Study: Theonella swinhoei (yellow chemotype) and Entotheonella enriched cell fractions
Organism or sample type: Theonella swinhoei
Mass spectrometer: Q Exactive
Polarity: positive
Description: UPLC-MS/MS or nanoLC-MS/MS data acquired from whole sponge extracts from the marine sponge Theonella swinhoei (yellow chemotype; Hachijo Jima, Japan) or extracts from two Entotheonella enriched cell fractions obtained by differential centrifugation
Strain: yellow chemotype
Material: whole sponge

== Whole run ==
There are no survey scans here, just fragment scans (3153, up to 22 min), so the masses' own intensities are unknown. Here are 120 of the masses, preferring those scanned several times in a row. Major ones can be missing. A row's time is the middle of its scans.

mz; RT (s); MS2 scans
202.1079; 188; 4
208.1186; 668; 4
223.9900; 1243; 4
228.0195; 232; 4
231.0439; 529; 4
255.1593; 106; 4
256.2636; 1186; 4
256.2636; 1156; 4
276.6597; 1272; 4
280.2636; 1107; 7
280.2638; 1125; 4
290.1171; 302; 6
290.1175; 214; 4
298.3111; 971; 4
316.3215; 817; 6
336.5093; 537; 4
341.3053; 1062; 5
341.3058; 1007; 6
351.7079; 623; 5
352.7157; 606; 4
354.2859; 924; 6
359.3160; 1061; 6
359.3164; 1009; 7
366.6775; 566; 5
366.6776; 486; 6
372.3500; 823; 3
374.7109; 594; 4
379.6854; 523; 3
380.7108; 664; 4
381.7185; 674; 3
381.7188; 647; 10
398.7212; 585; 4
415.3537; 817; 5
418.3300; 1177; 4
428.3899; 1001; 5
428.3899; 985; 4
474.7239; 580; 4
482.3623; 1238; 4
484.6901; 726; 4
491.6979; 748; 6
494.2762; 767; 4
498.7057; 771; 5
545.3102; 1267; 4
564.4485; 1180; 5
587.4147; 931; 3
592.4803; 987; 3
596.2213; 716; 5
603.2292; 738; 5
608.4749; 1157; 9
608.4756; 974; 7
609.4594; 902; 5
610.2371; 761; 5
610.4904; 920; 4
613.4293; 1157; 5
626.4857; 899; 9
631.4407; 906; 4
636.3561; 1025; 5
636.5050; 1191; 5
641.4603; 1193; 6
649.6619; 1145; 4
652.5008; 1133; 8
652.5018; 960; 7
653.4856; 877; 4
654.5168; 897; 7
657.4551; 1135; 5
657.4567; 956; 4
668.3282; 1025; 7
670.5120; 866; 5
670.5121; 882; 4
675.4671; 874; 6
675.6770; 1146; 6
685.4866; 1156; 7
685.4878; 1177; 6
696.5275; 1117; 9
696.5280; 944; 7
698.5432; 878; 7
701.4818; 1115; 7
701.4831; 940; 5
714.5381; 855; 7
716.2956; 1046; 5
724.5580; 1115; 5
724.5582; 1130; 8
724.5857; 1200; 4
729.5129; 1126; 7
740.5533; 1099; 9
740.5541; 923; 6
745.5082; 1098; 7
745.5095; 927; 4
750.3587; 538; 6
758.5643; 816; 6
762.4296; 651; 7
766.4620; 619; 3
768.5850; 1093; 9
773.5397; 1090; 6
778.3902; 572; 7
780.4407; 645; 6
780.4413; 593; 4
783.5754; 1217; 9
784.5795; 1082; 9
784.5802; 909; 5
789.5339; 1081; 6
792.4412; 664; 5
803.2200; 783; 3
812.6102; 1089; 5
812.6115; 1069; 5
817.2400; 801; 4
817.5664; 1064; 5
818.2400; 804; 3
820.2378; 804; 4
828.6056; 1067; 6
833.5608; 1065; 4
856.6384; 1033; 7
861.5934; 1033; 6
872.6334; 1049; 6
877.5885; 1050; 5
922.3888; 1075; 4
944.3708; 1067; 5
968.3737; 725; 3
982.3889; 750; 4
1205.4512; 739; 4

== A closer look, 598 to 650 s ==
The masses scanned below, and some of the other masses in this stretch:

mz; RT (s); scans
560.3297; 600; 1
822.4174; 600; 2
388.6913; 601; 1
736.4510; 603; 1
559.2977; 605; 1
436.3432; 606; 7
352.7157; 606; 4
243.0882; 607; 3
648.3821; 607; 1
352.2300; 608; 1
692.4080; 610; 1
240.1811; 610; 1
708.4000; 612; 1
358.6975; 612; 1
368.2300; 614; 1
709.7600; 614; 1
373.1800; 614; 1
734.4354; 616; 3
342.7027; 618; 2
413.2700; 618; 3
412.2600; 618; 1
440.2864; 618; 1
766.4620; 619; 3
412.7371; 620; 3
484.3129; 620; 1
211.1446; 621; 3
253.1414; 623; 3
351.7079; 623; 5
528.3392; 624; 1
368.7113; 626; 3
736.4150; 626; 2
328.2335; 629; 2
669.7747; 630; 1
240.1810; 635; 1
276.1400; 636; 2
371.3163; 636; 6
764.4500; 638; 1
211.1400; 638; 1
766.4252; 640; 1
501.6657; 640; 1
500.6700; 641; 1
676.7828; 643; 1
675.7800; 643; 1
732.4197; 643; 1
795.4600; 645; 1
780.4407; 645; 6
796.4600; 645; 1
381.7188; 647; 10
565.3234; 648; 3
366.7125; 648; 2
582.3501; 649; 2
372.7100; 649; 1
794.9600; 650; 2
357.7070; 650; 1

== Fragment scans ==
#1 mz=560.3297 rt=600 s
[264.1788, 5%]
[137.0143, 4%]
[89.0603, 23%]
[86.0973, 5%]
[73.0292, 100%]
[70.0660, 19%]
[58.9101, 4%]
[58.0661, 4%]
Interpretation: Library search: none. Formula: undetermined. Low-mass fragments fit 89.0603 C4H9O2+, 73.0292 C3H5O2+, 70.0660 C4H8N+.

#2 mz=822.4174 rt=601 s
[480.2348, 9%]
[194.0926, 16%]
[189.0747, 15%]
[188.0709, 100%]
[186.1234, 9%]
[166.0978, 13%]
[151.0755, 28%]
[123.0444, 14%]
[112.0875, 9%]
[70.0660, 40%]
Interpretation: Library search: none. Formula: undetermined. Low-mass fragments fit 166.0978 C8H12N3O+, 123.0444 C7H7O2+, 112.0875 C5H10N3+, 70.0660 C4H8N+.

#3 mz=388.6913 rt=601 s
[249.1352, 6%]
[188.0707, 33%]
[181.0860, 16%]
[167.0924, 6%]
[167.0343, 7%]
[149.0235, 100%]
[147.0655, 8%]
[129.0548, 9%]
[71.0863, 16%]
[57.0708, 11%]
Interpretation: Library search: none. Formula: undetermined. Low-mass fragments fit 129.0548 C6H9O3+, 71.0863 C5H11+.

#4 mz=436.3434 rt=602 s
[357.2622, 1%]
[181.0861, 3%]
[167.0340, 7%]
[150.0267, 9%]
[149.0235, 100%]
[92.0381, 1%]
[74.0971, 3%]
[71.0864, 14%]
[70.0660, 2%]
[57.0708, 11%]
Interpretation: Ion C26H46NO4+, likely [M+NH4]+ of C26H42O4; structure open.
Possible structures for C26H42O4 [M+NH4]+ (probability): Dinonyl phthalate, CCCCCCCCCOC(=O)c1ccccc1C(=O)OCCCCCCCCC, p=11%; Octyl decyl phthalate, CCCCCCCCCCOC(=O)c1ccccc1C(=O)OCCCCCCCC, p=5%; 1-O-heptyl 2-O-undecyl benzene-1,2-dicarboxylate, CCCCCCCCCCCOC(=O)c1ccccc1C(=O)OCCCCCCC, p=4%; bis(2-ethylheptyl) benzene-1,2-dicarboxylate, CCCCCC(CC)COC(=O)c1ccccc1C(=O)OCC(CC)CCCCC, p=3%; not listed, p=77%
Peak formulas, by exact mass: 57.0708: C4H9+; 71.0864: C5H11+; 149.0235: C8H5O3+; 167.0340: C8H7O4+

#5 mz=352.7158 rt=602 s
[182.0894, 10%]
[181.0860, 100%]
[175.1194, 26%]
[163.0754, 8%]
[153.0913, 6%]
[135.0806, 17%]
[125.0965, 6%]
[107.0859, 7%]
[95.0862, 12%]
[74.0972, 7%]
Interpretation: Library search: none. Formula: undetermined. Low-mass fragments fit 135.0806 C9H11O+, 125.0965 C8H13O+, 107.0859 C8H11+, 95.0862 C7H11+, 74.0972 C4H12N+.

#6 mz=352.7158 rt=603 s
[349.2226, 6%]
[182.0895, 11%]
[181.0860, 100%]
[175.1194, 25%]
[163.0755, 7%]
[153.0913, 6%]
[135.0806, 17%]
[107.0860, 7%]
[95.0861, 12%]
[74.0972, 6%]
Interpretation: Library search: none. Formula: undetermined. Low-mass fragments fit 107.0860 C8H11+, 95.0861 C7H11+, 74.0972 C4H12N+.

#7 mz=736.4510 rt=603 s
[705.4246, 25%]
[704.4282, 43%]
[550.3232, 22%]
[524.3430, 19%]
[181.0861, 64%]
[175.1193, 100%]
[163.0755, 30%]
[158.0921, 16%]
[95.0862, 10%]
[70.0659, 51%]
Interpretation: Ion formula probably C37H62N5O10+.
Possible structures for C37H61N5O10 [M+H]+ (probability): C=C1CC(OC)(C(O)C(=O)NCC2CC(O)C(C)(C)C(CC(O)CCCC=CC=CC=CC(=O)NC(CCCNC(=N)N)C(=O)O)O2)OC(C)C1C, p=31%; not listed, p=69%
Peak formulas, by exact mass: 70.0659: C4H8N+; 95.0862: C7H11+; 158.0921: C6H12N3O2+; 163.0755: C10H11O2+; 175.1193: C6H15N4O2+; 181.0861: C10H13O3+; 704.4282: C36H58N5O9+ (loss of CH4O)

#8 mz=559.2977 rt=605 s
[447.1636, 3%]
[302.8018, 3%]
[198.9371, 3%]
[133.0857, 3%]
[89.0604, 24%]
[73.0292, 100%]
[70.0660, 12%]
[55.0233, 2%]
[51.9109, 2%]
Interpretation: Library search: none. Tentative formulas, best first: C37H39N2O3+, score 0.08. Low-mass fragments fit 89.0604 C4H9O2+, 73.0292 C3H5O2+, 70.0660 C4H8N+.

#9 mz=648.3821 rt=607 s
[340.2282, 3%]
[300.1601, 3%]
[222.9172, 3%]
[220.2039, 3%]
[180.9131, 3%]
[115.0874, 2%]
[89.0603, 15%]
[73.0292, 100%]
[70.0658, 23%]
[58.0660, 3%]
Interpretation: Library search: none. Formula: undetermined. Low-mass fragments fit 89.0603 C4H9O2+, 73.0292 C3H5O2+, 70.0658 C4H8N+.

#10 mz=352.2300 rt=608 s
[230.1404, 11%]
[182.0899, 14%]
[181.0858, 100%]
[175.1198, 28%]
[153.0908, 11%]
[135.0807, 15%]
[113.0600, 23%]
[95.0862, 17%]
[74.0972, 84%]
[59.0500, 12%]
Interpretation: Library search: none. Formula: undetermined. Low-mass fragments fit 135.0807 C9H11O+, 113.0600 C6H9O2+, 95.0862 C7H11+, 74.0972 C4H12N+.

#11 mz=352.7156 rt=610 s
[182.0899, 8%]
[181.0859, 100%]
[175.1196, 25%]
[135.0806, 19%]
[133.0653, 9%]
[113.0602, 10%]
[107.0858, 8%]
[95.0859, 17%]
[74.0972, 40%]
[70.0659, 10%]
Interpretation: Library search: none. Formula: undetermined. Low-mass fragments fit 113.0602 C6H9O2+, 107.0858 C8H11+, 95.0859 C7H11+, 74.0972 C4H12N+, 70.0659 C4H8N+.

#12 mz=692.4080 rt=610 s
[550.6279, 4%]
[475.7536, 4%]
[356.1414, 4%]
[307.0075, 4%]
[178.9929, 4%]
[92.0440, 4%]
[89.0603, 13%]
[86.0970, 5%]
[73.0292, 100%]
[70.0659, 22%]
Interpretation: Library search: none. Formula: undetermined. Low-mass fragments fit 89.0603 C4H9O2+, 86.0970 C5H12N+, 73.0292 C3H5O2+, 70.0659 C4H8N+.

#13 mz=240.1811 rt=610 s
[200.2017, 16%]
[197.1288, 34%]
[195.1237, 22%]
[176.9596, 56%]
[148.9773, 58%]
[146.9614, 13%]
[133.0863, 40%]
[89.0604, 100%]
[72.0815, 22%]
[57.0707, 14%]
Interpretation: Ion formula probably C10H26NO5+. Some main peaks are unassigned, so the spectrum may be mixed.

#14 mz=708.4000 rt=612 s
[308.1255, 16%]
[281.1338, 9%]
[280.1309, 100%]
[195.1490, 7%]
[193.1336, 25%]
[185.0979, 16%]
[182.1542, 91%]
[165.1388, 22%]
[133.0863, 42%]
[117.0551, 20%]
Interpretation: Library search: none. Formula: undetermined. Low-mass fragments fit 165.1388 C10H17N2+, 133.0863 C6H13O3+, 117.0551 C5H9O3+.

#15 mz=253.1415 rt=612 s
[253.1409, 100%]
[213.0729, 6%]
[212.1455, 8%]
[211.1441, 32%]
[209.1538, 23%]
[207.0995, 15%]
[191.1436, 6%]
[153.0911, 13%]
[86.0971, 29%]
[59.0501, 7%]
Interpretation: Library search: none. Formula: undetermined. Losses from the precursor: C2H6O to 207.0995. Low-mass fragments fit 86.0971 C5H12N+.

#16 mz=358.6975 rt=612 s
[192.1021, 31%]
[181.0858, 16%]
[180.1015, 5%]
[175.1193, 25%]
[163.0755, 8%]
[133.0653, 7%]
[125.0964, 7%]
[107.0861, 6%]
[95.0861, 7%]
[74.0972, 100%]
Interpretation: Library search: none. Formula: undetermined. Low-mass fragments fit 125.0964 C8H13O+, 107.0861 C8H11+, 95.0861 C7H11+, 74.0972 C4H12N+.

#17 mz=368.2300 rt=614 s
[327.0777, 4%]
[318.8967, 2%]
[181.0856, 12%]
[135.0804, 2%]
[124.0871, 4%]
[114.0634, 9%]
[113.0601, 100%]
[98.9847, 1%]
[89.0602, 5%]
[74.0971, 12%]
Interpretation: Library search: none. Tentative formulas, best first: C16H34NO8+, score 0.09. Low-mass fragments fit 113.0601 C6H9O2+, 74.0971 C4H12N+.

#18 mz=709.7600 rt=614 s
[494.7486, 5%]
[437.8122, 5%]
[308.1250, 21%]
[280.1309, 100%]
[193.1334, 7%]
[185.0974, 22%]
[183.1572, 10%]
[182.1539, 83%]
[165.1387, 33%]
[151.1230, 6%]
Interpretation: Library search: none. Formula: undetermined. Low-mass fragments fit 165.1387 C10H17N2+, 151.1230 C9H15N2+.

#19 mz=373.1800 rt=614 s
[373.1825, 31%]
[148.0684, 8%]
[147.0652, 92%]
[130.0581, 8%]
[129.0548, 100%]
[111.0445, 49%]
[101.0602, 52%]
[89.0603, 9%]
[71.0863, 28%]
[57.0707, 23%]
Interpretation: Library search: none. Tentative formulas, best first: C17H29N2O5S+, score 0.34. Low-mass fragments fit 129.0548 C6H9O3+, 111.0445 C6H7O2+, 101.0602 C5H9O2+, 89.0603 C4H9O2+, 71.0863 C5H11+, 57.0707 C4H9+.

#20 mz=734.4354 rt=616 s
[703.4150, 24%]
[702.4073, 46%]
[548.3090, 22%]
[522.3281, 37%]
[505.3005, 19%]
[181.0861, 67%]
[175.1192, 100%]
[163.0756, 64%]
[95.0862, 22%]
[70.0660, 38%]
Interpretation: Ion C37H60N5O10+, likely [M+H]+ of C37H59N5O10; structure open. Likely class: Carboxylic acids and derivatives.
Possible structures for C37H59N5O10 [M+H]+ (probability): onnamide E, C=C1CC(OC)(C(O)C(=O)NCC2CC(O)C(C)(C)C(CC(=O)CCCC=CC=CC=CC(=O)NC(CCCNC(=N)N)C(=O)O)O2)OC(C)C1C, p=49%; not listed, p=51%
Peak formulas, by exact mass: 70.0660: C4H8N+; 95.0862: C7H11+; 163.0756: C10H11O2+; 175.1192: C6H15N4O2+; 181.0861: C10H13O3+; 522.3281: C25H48NO10+; 548.3090: C27H42N5O7+; 702.4073: C36H56N5O9+ (loss of CH4O); 703.4150: C36H57N5O9+•

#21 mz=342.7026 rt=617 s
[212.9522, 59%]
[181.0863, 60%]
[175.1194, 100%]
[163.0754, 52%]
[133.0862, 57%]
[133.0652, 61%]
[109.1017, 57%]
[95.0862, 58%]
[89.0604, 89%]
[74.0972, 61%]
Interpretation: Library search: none. Formula: undetermined. Low-mass fragments fit 133.0862 C6H13O3+, 109.1017 C8H13+, 95.0862 C7H11+, 89.0604 C4H9O2+, 74.0972 C4H12N+.

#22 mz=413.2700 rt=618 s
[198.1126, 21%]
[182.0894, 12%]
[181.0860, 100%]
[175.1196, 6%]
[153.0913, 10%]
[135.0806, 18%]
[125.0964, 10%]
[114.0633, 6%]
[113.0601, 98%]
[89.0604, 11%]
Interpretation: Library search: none. Formula: undetermined. Low-mass fragments fit 135.0806 C9H11O+, 125.0964 C8H13O+, 113.0601 C6H9O2+, 89.0604 C4H9O2+.

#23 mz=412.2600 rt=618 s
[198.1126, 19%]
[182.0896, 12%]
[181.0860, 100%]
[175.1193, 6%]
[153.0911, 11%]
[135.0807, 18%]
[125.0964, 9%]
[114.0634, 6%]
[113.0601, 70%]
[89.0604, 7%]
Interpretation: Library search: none. Tentative formulas, best first: C24H34N3O3+, score 0.69. Top candidate: [M+H]+ of C24H33N3O3. If C24H34N3O3+: peaks explained: 198.1126 C10H16NO3+, 181.0860 C10H13O3+, 153.0911 C9H13O2+, 135.0807 C9H11O+, 125.0964 C8H13O+, 113.0601 C6H9O2+.

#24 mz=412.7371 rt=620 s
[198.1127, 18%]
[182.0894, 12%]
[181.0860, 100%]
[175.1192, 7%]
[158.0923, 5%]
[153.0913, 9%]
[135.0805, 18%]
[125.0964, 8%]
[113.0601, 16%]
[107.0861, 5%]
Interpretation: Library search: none. Formula: undetermined. Low-mass fragments fit 158.0923 C6H12N3O2+, 125.0964 C8H13O+, 113.0601 C6H9O2+, 107.0861 C8H11+.

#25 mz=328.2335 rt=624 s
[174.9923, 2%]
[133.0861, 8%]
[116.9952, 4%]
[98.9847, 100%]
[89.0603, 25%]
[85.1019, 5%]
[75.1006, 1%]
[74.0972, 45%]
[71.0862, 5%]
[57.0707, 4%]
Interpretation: Ion formula probably C14H34NO7+. Some main peaks are unassigned, so the spectrum may be mixed.

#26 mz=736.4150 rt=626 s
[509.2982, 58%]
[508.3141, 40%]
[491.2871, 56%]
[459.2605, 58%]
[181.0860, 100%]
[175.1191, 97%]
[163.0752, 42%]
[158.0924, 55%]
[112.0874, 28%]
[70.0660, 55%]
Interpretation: Ion C36H58N5O11+, likely [M+H]+ of C36H57N5O11; structure open.
Peak formulas, by exact mass: 70.0660: C4H8N+; 112.0874: C5H10N3+; 158.0924: C6H12N3O2+; 163.0752: C10H11O2+; 175.1191: C6H15N4O2+; 181.0860: C10H13O3+

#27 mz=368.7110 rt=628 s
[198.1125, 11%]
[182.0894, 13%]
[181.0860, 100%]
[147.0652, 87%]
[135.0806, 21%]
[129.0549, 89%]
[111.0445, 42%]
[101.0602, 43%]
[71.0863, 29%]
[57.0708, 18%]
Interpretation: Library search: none. Formula: undetermined. Low-mass fragments fit 129.0549 C6H9O3+, 111.0445 C6H7O2+, 101.0602 C5H9O2+, 71.0863 C5H11+, 57.0708 C4H9+.

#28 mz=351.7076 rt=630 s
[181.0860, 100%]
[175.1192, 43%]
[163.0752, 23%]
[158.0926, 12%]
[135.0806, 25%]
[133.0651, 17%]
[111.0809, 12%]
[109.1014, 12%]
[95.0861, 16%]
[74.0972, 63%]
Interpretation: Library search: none. Formula: undetermined. Low-mass fragments fit 111.0809 C7H11O+, 109.1014 C8H13+, 95.0861 C7H11+, 74.0972 C4H12N+.

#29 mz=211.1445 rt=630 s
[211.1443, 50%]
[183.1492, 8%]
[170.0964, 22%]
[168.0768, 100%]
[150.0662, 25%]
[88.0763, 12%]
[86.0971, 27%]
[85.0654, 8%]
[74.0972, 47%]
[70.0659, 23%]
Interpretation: Ion C11H19N2O2+, likely [M+H]+ of C11H18N2O2; structure open.

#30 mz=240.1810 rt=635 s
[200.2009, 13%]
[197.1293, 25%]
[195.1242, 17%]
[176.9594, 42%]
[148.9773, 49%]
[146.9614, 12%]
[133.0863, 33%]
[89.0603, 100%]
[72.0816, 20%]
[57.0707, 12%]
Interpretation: Ion formula probably C10H26NO5+. Some main peaks are unassigned, so the spectrum may be mixed.

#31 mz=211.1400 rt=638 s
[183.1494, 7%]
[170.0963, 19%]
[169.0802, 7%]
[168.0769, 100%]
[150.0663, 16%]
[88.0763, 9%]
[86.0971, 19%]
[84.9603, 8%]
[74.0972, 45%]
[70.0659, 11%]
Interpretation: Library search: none. Formula: undetermined.

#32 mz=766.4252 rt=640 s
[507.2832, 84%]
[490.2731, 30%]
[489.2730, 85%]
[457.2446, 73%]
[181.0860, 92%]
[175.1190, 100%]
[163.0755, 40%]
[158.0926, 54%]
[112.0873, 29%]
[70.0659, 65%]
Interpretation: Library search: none. Formula: undetermined. Low-mass fragments fit 158.0926 C6H12N3O2+, 112.0873 C5H10N3+, 70.0659 C4H8N+.

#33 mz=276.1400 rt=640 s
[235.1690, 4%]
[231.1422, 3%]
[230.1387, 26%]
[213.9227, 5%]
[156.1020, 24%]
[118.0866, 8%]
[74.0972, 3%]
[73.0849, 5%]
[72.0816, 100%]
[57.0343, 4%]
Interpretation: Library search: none. Formula: undetermined. Low-mass fragments fit 118.0866 C5H12NO2+, 72.0816 C4H10N+.

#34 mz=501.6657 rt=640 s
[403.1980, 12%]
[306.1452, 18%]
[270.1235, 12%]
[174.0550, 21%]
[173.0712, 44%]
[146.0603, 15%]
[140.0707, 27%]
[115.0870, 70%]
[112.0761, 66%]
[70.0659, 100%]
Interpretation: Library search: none. Formula: undetermined. Low-mass fragments fit 115.0870 C5H11N2O+, 112.0761 C6H10NO+, 70.0659 C4H8N+.

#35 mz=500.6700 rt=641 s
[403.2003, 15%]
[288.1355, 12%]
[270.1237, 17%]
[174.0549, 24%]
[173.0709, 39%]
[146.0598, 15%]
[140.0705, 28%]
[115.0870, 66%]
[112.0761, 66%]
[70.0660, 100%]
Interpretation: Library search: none. Formula: undetermined. Low-mass fragments fit 115.0870 C5H11N2O+, 112.0761 C6H10NO+, 70.0660 C4H8N+.

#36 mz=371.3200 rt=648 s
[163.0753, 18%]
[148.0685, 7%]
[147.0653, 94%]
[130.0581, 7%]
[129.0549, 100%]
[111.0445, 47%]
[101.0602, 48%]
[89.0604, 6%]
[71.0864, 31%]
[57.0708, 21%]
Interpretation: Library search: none. Formula: undetermined. Low-mass fragments fit 129.0549 C6H9O3+, 111.0445 C6H7O2+, 101.0602 C5H9O2+, 89.0604 C4H9O2+, 71.0864 C5H11+.

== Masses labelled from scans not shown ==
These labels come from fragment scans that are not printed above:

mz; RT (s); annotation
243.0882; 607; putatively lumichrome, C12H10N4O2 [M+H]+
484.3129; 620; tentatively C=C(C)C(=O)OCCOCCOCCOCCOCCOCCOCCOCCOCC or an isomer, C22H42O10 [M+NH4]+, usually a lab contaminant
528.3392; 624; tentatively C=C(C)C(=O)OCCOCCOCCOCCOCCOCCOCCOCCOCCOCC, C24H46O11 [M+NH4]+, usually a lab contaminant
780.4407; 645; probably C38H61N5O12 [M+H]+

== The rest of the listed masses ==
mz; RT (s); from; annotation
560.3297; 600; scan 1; no label
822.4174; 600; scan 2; no label
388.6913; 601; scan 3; no label
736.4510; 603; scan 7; tentatively C37H62N5O10+
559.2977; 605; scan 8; no label
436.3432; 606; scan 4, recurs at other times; probably C26H42O4 [M+NH4]+ (perhaps background, or a peak's tail)
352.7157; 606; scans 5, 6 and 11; no label
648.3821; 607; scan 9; no label
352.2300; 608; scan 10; no label
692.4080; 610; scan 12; no label
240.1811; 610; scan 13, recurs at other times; tentatively C10H26NO5+ (the spectrum may be mixed) (perhaps background, or a peak's tail)
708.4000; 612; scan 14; no label
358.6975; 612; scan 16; no label
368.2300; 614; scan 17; no label
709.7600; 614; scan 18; no label
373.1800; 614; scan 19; no label
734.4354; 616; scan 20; probably C37H59N5O10 [M+H]+
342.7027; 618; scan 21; no label
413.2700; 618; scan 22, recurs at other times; no label (perhaps background, or a peak's tail)
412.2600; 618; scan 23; no label
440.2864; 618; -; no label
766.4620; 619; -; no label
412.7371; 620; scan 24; no label
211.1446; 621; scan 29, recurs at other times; probably C11H18N2O2 [M+H]+ (perhaps background, or a peak's tail)
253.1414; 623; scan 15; no label
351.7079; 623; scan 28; no label
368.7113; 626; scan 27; no label
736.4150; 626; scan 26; probably C36H57N5O11 [M+H]+
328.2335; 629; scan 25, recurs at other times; tentatively C14H34NO7+ (the spectrum may be mixed) (perhaps background, or a peak's tail)
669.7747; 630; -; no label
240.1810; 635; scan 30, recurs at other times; tentatively C10H26NO5+ (the spectrum may be mixed) (perhaps background, or a peak's tail)
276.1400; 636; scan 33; no label
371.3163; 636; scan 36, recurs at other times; no label (perhaps background, or a peak's tail)
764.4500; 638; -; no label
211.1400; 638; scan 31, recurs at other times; no label (perhaps background, or a peak's tail)
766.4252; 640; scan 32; no label
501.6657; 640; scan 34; no label
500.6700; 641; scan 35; no label
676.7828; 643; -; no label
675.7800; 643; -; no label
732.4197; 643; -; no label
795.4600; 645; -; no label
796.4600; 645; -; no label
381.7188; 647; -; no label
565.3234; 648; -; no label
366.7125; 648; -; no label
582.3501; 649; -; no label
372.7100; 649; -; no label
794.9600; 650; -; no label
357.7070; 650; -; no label